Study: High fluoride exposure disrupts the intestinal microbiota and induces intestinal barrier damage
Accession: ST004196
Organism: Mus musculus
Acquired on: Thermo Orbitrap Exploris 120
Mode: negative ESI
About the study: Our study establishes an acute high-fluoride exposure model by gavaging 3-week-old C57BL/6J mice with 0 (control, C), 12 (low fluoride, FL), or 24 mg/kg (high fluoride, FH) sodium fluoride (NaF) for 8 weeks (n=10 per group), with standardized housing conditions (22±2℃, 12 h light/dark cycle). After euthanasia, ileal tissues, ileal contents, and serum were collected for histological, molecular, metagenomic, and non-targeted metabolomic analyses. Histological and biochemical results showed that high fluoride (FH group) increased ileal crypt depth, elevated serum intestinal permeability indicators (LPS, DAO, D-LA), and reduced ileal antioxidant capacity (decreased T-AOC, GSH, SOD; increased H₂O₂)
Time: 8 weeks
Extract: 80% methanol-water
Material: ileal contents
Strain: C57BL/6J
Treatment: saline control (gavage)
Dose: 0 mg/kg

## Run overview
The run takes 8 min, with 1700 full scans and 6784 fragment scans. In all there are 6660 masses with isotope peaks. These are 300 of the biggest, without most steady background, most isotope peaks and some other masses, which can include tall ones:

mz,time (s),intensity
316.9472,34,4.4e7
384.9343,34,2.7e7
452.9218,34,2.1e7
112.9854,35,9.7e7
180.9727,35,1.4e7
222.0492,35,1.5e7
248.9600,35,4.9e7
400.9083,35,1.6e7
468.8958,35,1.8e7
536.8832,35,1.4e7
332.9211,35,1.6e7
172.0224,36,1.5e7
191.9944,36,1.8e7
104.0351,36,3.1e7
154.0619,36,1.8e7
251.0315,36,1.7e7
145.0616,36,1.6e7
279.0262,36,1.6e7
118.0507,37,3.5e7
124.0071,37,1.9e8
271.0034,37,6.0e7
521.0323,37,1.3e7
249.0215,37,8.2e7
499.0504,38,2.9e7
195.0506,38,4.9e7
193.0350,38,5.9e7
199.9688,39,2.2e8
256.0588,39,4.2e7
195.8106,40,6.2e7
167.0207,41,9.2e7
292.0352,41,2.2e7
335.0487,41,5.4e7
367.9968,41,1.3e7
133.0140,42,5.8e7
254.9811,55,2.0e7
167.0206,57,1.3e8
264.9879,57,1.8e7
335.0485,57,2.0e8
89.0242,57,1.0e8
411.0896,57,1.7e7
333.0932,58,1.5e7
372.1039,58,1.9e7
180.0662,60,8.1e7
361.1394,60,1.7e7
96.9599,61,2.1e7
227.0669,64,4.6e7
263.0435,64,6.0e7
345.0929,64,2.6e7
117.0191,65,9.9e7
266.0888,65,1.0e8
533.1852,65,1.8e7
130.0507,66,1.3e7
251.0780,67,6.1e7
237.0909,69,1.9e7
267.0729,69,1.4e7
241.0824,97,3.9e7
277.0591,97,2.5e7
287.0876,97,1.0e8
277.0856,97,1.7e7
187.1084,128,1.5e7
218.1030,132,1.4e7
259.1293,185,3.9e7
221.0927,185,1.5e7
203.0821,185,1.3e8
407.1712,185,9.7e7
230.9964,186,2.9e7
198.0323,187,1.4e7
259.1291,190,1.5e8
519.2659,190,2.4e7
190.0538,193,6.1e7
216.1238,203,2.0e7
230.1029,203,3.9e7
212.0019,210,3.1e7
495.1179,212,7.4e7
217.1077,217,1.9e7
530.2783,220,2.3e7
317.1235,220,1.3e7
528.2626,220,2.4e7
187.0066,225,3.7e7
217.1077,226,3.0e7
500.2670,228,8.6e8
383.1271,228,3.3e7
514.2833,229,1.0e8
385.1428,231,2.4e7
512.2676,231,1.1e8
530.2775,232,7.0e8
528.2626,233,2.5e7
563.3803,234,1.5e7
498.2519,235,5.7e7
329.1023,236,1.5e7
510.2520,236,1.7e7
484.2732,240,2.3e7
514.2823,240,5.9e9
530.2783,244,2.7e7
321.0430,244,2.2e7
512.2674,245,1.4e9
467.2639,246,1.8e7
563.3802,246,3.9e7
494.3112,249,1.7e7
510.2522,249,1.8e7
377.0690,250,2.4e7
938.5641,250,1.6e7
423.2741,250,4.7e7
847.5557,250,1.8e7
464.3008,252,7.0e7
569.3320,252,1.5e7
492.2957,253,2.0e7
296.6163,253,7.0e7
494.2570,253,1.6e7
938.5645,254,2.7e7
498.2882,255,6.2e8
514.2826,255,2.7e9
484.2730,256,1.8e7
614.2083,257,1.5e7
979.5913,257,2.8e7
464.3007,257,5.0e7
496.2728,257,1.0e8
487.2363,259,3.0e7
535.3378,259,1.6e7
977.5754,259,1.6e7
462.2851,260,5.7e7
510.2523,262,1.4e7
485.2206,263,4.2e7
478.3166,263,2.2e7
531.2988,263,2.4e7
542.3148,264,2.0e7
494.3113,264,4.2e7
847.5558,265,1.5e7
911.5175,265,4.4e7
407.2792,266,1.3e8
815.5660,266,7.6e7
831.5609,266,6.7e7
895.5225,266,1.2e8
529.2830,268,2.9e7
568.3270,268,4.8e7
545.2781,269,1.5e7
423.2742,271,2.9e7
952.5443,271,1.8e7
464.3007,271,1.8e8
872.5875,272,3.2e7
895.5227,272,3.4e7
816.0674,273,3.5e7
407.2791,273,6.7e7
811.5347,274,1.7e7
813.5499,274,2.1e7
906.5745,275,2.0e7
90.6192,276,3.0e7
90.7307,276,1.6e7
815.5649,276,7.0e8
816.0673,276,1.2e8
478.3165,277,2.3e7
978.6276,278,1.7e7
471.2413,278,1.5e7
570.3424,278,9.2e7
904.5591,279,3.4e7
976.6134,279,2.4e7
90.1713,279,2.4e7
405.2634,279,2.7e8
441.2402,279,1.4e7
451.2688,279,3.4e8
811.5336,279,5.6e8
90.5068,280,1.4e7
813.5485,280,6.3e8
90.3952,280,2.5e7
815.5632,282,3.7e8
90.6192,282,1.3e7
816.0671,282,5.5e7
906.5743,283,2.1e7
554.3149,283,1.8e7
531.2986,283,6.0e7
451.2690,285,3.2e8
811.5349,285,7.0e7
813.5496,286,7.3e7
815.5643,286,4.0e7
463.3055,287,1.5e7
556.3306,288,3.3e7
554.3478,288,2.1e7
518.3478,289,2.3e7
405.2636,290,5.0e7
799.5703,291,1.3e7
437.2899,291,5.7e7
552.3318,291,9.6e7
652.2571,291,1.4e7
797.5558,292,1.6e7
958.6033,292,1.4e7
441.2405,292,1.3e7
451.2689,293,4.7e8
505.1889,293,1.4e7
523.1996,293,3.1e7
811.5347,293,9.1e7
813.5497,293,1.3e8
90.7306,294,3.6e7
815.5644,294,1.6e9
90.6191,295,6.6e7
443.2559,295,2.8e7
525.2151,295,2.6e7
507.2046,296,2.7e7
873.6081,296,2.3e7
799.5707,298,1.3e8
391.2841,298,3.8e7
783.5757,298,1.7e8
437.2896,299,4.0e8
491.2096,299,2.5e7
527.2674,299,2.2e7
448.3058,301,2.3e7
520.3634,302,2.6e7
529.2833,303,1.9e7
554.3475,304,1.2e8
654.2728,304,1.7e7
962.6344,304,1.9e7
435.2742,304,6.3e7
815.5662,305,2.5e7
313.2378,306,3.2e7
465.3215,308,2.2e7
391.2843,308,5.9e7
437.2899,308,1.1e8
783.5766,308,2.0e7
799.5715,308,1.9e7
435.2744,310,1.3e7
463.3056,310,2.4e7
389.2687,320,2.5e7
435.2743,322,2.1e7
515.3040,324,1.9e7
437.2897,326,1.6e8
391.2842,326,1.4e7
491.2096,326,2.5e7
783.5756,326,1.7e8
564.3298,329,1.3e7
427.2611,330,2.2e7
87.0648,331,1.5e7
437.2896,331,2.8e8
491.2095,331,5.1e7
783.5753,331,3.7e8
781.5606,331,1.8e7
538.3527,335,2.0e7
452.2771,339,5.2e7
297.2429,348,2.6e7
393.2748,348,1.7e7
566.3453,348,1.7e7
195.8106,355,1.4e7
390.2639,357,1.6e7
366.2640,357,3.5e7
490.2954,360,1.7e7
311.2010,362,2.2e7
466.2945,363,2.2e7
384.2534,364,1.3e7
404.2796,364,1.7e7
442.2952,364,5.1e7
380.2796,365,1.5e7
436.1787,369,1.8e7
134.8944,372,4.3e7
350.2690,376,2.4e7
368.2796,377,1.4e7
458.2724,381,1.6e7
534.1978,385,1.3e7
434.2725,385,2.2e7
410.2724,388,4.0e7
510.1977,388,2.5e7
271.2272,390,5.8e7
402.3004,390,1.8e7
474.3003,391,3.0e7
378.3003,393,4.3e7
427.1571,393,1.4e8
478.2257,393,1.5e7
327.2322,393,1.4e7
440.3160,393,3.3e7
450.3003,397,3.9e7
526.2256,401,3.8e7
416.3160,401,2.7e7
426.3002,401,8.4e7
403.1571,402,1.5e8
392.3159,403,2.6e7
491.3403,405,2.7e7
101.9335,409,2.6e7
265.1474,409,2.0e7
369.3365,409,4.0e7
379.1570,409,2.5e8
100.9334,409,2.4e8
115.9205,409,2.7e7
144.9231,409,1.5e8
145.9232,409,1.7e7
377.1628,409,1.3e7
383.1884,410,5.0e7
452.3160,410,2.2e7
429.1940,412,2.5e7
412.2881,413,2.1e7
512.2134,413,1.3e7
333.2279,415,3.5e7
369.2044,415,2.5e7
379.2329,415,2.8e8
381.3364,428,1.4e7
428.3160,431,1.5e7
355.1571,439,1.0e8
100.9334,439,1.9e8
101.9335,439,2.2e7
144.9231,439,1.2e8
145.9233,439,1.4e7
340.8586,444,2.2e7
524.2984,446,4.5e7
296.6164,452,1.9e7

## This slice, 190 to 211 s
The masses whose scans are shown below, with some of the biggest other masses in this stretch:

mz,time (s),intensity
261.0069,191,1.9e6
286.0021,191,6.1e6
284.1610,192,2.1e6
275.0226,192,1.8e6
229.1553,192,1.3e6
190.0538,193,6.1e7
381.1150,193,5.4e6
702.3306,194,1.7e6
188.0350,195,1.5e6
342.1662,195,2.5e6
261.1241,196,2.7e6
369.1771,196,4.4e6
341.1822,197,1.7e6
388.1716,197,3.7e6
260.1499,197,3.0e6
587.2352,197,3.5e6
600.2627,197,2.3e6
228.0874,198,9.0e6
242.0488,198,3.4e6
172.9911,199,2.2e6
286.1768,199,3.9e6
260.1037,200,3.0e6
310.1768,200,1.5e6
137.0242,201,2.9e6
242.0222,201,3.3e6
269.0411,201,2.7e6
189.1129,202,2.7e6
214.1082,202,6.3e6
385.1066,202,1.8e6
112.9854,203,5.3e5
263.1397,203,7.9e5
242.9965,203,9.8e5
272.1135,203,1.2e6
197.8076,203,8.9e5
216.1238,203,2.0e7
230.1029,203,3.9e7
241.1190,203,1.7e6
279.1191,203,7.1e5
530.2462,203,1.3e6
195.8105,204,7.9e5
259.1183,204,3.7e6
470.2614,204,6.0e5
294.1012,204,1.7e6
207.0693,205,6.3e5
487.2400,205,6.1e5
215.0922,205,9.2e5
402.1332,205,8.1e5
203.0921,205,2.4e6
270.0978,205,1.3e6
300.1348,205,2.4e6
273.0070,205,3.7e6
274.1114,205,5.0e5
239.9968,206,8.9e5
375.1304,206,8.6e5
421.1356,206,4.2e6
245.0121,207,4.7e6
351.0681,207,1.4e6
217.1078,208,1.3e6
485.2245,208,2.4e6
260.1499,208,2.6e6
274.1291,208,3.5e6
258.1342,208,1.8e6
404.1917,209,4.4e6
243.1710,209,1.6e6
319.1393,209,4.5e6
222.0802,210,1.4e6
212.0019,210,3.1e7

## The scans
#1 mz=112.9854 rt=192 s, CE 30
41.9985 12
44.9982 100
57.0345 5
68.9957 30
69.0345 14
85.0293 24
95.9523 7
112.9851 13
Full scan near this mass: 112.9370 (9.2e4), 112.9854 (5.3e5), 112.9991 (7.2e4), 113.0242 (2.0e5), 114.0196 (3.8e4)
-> Likely formula C2HF3O2 ([M-H]-, ion C2F3O2-). Some main peaks are unassigned, so the spectrum may be mixed.

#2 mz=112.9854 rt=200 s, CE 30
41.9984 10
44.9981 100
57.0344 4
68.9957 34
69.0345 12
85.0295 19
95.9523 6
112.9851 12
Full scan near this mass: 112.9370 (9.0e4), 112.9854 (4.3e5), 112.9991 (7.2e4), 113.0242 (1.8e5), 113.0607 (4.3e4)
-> Likely formula C2HF3O2 ([M-H]-, ion C2F3O2-). Some main peaks are unassigned, so the spectrum may be mixed.

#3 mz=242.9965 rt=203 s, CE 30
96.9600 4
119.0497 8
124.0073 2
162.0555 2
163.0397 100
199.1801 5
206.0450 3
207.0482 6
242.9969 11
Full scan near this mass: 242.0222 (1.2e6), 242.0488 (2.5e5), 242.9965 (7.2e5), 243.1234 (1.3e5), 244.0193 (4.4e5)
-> Likely formula C9H8O6S ([M-H]-, ion C9H7O6S-). Class: Cinnamic acids and derivatives.
Assigned peaks:
  96.9600 HO4S-
  119.0497 C8H7O-
  163.0397 C9H7O3-
  242.9969 precursor

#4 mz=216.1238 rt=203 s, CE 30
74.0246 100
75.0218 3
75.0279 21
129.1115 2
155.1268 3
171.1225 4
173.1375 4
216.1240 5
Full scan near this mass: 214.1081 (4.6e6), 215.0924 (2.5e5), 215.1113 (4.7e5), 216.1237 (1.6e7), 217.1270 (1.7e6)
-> The ion is C10H18NO4-.
Assigned peaks:
  74.0246 C2H4NO2-
  216.1240 precursor

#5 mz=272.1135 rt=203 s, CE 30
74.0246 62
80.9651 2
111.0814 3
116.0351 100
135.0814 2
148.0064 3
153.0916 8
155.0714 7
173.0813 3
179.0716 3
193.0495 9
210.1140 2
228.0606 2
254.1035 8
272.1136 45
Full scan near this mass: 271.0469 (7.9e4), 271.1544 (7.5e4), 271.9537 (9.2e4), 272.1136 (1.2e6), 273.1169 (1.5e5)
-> Likely formula C12H19NO6 ([M-H]-, ion C12H18NO6-). Class: Carboxylic acids and derivatives.
Assigned peaks:
  74.0246 C2H4NO2-
  116.0351 C4H6NO3-
  153.0916 C9H13O2-
  155.0714 C8H11O3-
  193.0495 C10H9O4-
  254.1035 C12H16NO5-
  272.1136 precursor

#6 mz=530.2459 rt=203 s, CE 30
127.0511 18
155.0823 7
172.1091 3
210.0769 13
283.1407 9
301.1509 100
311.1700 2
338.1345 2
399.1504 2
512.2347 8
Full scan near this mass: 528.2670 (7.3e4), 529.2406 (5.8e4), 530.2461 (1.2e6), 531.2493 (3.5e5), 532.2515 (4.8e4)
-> Tentative composition C22H36N5O10-.
Assigned peaks:
  127.0511 C5H7N2O2-
  155.0823 C7H11N2O2-
  210.0769 C10H12NO4-
  283.1407 C12H19N4O4-
  301.1509 C12H21N4O5-
  512.2347 C22H34N5O9-

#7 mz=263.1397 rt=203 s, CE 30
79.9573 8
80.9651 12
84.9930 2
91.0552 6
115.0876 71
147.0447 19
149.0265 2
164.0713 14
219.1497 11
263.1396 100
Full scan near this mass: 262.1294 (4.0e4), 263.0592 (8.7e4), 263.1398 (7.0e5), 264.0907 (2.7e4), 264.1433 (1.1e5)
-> Level 2: Valylphenylalanine | C14H20N2O3 | [M-H]- | CC(C)C(N)C(=O)NC(Cc1ccccc1)C(=O)O.
Assigned peaks:
  91.0552 C7H7- (*Cc1ccccc1)
  115.0876 C5H11N2O- (*NC(=O)C(N)C(C)C)
  147.0447 C9H7O2- (*C(Cc1ccccc1)C(=O)O)
  164.0713 C9H10NO2- (*NC(Cc1ccccc1)C(=O)O)
  219.1497 C13H19N2O-
  263.1396 precursor

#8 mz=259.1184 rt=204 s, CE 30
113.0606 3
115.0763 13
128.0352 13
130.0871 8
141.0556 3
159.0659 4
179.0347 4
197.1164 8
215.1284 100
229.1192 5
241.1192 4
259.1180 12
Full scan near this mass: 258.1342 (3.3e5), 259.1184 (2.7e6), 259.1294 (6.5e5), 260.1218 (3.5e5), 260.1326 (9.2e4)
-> Likely formula C12H20O6 ([M-H]-, ion C12H19O6-).
Assigned peaks:
  115.0763 C6H11O2-
  159.0659 C7H11O4-
  179.0347 C9H7O4-
  215.1284 C11H19O4-
  259.1180 precursor

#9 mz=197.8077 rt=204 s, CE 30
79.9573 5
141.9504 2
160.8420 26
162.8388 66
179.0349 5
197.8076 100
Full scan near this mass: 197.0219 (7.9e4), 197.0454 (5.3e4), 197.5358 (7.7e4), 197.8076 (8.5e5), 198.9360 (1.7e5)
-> Likely inorganic or metal-containing ion. This scan alone may not settle the call.

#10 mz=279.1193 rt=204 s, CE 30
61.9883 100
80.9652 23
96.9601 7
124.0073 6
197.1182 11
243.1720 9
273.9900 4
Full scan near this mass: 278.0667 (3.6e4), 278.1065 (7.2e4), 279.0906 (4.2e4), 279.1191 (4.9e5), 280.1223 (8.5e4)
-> Tentative formulas, best first: C10H19N2O7- 0.20.

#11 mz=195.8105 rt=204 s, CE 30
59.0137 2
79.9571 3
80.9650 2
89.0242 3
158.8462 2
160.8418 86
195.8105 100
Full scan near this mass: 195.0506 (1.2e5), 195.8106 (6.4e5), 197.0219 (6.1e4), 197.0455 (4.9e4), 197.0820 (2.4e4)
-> Likely inorganic or metal-containing ion. This scan alone may not settle the call.

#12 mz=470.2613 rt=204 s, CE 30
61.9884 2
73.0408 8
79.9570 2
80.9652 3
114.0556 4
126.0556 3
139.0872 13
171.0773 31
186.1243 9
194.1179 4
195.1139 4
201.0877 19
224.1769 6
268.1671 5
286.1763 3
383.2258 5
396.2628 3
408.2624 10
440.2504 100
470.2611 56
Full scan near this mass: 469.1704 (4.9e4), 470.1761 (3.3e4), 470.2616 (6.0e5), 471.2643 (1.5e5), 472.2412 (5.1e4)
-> Likely formula C21H37N5O7 ([M-H]-, ion C21H36N5O7-).
Assigned peaks:
  73.0408 C2H5N2O-
  139.0872 C7H11N2O-
  171.0773 C7H11N2O3-
  186.1243 C8H16N3O2-
  194.1179 C11H16NO2-
  195.1139 C10H15N2O2-
  201.0877 C8H13N2O4-
  224.1769 C12H22N3O-
  440.2504 C20H34N5O6-
  470.2611 precursor

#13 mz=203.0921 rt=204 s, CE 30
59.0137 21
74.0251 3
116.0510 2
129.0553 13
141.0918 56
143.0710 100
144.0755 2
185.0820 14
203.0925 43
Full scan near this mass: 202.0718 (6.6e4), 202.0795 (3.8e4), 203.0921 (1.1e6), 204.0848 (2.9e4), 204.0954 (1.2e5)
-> The ion is C9H15O5-.
Assigned peaks:
  59.0137 C2H3O2-
  129.0553 C6H9O3-
  141.0918 C8H13O2-
  143.0710 C7H11O3-
  185.0820 C9H13O4-
  203.0925 precursor

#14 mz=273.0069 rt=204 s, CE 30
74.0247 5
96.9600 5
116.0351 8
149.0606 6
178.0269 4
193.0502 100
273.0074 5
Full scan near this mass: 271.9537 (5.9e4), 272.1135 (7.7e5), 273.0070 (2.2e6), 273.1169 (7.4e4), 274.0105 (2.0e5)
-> Likely formula C10H10O7S ([M-H]-, ion C10H9O7S-).
Assigned peaks:
  96.9600 HO4S-
  149.0606 C9H9O2-
  193.0502 C10H9O4-
  273.0074 precursor
Chance of each structure for C10H10O7S [M-H]-:
  ferulic acid 4-sulfate, COc1cc(C=CC(=O)O)ccc1OS(=O)(=O)O 0.48
  Isoferulic acid 3-sulfate, COc1ccc(C=CC(=O)O)cc1OS(=O)(=O)O 0.09
  something else 0.43

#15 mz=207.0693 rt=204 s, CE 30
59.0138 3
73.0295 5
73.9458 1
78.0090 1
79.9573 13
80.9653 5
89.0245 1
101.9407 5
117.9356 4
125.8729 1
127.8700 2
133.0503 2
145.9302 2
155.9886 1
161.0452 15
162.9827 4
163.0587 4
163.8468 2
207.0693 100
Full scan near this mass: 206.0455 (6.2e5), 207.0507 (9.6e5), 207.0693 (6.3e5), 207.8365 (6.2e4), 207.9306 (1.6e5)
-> Likely formula C8H16O4S ([M-H]-, ion C8H15O4S-). The spectrum may be mixed.

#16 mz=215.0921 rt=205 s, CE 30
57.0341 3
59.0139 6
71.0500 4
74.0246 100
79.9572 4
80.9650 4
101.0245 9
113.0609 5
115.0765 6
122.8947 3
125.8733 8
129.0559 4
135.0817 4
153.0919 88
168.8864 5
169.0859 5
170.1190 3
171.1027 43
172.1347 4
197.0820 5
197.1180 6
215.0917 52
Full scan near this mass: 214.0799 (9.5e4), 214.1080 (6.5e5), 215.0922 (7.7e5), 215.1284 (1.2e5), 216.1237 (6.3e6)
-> Likely formula C10H16O5 ([M-H]-, ion C10H15O5-).
Assigned peaks:
  59.0139 C2H3O2-
  71.0500 C4H7O-
  101.0245 C4H5O3-
  113.0609 C6H9O2-
  115.0765 C6H11O2-
  153.0919 C9H13O2-
  169.0859 C9H13O3-
  171.1027 C9H15O3-
  197.0820 C10H13O4-
  215.0917 precursor

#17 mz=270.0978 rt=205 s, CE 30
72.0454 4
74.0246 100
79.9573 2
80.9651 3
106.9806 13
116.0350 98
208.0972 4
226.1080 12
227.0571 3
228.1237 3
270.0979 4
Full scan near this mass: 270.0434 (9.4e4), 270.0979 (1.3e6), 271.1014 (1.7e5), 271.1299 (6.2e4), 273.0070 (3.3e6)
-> Likely formula C12H17NO6 ([M-H]-, ion C12H16NO6-).
Assigned peaks:
  74.0246 C2H4NO2-
  116.0350 C4H6NO3-
  226.1080 C11H16NO4-
  270.0979 precursor

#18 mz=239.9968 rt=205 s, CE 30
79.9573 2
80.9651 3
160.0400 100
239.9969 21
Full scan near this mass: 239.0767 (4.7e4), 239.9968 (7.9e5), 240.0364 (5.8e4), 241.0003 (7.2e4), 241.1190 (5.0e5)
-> Likely formula C9H7NO5S ([M-H]-, ion C9H6NO5S-).
Assigned peaks:
  160.0400 C9H6NO2-
  239.9969 precursor
Chance of each structure for C9H7NO5S [M-H]-:
  (8-hydroxyquinolin-5-yl) hydrogen sulfate, O=S(=O)(O)Oc1ccc(O)c2ncccc12 0.15
  2,8-Quinolinediol 2-sulfate, O=S(=O)(O)Oc1ccc2cccc(O)c2n1 0.05
  something else 0.80

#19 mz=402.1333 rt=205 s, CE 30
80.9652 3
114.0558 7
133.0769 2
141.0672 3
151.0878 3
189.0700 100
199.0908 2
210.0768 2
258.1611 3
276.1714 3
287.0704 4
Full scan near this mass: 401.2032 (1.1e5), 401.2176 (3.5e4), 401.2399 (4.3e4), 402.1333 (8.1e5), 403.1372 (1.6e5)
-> Likely formula C16H25N3O7S ([M-H]-, ion C16H24N3O7S-). Class: Carboxylic acids and derivatives.
Assigned peaks:
  114.0558 C5H8NO2-
  287.0704 C11H15N2O5S-
Chance of each structure for C16H25N3O7S [M-H]-:
  CSCCC(NC(C)=O)C(=O)NC(CC(=O)O)C(=O)N1CCCC1C(=O)O (in silico) 0.23
  something else 0.77

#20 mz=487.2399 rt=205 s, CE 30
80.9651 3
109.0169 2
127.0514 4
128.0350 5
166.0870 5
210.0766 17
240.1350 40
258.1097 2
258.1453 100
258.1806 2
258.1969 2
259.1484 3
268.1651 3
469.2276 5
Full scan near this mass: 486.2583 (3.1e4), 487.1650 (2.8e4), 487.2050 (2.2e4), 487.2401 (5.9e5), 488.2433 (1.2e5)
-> Likely formula C21H36N4O9 ([M-H]-, ion C21H35N4O9-).
Assigned peaks:
  128.0350 C5H6NO3-
  166.0870 C9H12NO2-
  210.0766 C10H12NO4-
  240.1350 C11H18N3O3-
  258.1453 C11H20N3O4-

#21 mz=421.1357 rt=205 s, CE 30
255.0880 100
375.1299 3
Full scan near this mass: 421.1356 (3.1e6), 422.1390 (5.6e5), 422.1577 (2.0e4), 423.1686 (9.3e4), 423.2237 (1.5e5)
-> The ion is C18H21N4O8-.
Assigned peaks:
  255.0880 C13H11N4O2-

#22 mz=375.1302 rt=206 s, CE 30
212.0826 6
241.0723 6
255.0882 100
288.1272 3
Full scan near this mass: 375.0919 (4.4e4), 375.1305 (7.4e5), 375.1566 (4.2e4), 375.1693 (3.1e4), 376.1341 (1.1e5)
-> Likely Riboflavin, Cc1cc2nc3c(=O)[nH]c(=O)nc-3n(CC(O)C(O)C(O)CO)c2cc1C (C17H20N4O6, [M-H]-).
Assigned peaks:
  212.0826 C12H10N3O-
  241.0723 C12H9N4O2- (*n1c2nc(=O)[nH]c(=O)c-2nc2cc(C)c(C)cc21)
  255.0882 C13H11N4O2- (*Cn1c2nc(=O)[nH]c(=O)c-2nc2cc(C)c(C)cc21)
Chance of each structure for C17H20N4O6 [M-H]-:
  Riboflavin, Cc1cc2nc3c(=O)[nH]c(=O)nc-3n(CC(O)C(O)C(O)CO)c2cc1C 0.79
  Cc1cc(CC(O)C(O)C(O)CO)c2nc3[nH]c(=O)[nH]c(=O)c3nc2c1C 0.07
  Cc1cc2nc(-c3nnco3)c(=O)n(CC(O)C(O)C(O)CO)c2cc1C 0.04
  something else 0.10

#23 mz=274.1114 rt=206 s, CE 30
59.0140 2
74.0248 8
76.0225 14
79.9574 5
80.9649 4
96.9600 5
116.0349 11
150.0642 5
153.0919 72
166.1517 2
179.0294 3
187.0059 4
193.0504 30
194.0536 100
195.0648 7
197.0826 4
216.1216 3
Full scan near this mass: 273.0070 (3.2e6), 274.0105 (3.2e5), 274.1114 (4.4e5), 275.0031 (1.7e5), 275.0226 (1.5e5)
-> Not annotated.

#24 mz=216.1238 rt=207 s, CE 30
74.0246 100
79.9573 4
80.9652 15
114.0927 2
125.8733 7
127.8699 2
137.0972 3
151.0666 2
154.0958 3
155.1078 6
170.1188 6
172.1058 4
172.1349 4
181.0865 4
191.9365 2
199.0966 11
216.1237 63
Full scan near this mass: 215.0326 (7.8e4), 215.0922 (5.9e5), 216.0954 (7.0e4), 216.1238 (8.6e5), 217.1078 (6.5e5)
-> The ion is C10H18NO4-. Class: Carboxylic acids and derivatives.
Assigned peaks:
  74.0246 C2H4NO2-
  155.1078 C9H15O2-
  170.1188 C9H16NO2-
  172.1349 C9H18NO2-
  181.0865 C10H13O3-
  199.0966 C10H15O4-
  216.1237 precursor

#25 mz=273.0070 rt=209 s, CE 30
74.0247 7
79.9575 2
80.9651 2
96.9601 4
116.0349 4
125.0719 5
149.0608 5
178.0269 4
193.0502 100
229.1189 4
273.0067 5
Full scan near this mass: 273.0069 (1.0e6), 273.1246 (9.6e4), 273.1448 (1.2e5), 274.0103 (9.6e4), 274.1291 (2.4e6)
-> Likely formula C10H10O7S ([M-H]-, ion C10H9O7S-). Class: Cinnamic acids and derivatives.
Assigned peaks:
  96.9601 HO4S-
  149.0608 C9H9O2-
  193.0502 C10H9O4-
  273.0067 precursor
Chance of each structure for C10H10O7S [M-H]-:
  ferulic acid 4-sulfate, COc1cc(C=CC(=O)O)ccc1OS(=O)(=O)O 0.48
  Isoferulic acid 3-sulfate, COc1ccc(C=CC(=O)O)cc1OS(=O)(=O)O 0.09
  something else 0.43

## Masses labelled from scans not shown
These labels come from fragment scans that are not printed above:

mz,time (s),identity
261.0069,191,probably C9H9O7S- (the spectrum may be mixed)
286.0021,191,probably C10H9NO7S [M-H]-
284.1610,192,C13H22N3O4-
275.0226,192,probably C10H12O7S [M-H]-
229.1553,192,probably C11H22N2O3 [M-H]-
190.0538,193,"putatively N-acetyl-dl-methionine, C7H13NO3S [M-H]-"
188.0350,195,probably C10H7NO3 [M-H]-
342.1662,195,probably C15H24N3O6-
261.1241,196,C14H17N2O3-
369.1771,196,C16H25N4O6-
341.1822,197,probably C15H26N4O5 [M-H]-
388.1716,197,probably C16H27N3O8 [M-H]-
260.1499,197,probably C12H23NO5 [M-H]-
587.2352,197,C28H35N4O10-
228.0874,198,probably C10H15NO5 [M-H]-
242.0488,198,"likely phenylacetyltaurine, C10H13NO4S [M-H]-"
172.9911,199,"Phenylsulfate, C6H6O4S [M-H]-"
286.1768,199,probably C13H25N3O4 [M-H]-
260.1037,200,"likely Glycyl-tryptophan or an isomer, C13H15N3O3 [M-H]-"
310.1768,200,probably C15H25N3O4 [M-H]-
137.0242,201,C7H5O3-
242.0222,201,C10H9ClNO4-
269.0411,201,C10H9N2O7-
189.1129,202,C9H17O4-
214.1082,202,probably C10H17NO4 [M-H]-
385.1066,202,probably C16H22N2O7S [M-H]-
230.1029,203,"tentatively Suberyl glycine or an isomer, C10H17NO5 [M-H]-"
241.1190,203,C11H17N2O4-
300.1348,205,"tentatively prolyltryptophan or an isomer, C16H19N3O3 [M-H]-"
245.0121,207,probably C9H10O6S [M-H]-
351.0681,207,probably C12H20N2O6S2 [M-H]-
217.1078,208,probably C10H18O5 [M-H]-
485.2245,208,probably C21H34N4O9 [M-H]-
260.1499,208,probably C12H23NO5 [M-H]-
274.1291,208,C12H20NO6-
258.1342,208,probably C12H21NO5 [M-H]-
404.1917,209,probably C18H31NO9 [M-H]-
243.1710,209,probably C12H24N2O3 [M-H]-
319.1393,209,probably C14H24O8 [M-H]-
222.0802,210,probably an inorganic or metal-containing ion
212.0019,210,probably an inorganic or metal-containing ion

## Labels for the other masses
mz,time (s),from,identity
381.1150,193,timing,probably [2M-H]- of the molecule that gives 190.0538 (putatively N-acetyl-dl-methionine)
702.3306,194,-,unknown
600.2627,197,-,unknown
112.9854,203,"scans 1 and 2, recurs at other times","probably C2HF3O2 [M-H]- (the spectrum may be mixed) (perhaps background, or a peak's tail)"
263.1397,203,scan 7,"putatively Valylphenylalanine, C14H20N2O3 [M-H]-"
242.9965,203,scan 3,probably C9H8O6S [M-H]-
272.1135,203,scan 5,probably C12H19NO6 [M-H]-
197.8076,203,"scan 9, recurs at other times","probably an inorganic or metal-containing ion (perhaps background, or a peak's tail)"
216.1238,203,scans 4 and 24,C10H18NO4-
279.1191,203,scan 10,unknown
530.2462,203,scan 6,tentatively C22H36N5O10-
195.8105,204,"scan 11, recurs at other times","probably an inorganic or metal-containing ion (perhaps background, or a peak's tail)"
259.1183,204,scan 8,probably C12H20O6 [M-H]-
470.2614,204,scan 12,probably C21H37N5O7 [M-H]-
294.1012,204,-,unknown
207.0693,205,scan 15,probably C8H16O4S [M-H]- (the spectrum may be mixed)
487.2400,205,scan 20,probably C21H36N4O9 [M-H]-
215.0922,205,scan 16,probably C10H16O5 [M-H]-
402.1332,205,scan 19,probably C16H25N3O7S [M-H]-
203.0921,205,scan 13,C9H15O5-
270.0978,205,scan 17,probably C12H17NO6 [M-H]-
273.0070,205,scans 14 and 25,probably C10H10O7S [M-H]-
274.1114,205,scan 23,unknown
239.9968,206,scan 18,probably C9H7NO5S [M-H]-
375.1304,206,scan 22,"likely Riboflavin, C17H20N4O6 [M-H]-"
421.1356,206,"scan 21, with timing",probably [M+HCOO]- of the molecule that gives 375.1304 (likely Riboflavin)

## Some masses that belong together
- At 193 s, 2 masses probably come from one molecule, putatively N-acetyl-dl-methionine (C7H13NO3S): 190.0538 [M-H]- and 381.1150 [2M-H]-.
- At 206 s, 2 masses probably come from one molecule, likely Riboflavin (C17H20N4O6): 375.1304 [M-H]- and 421.1356 [M+HCOO]-.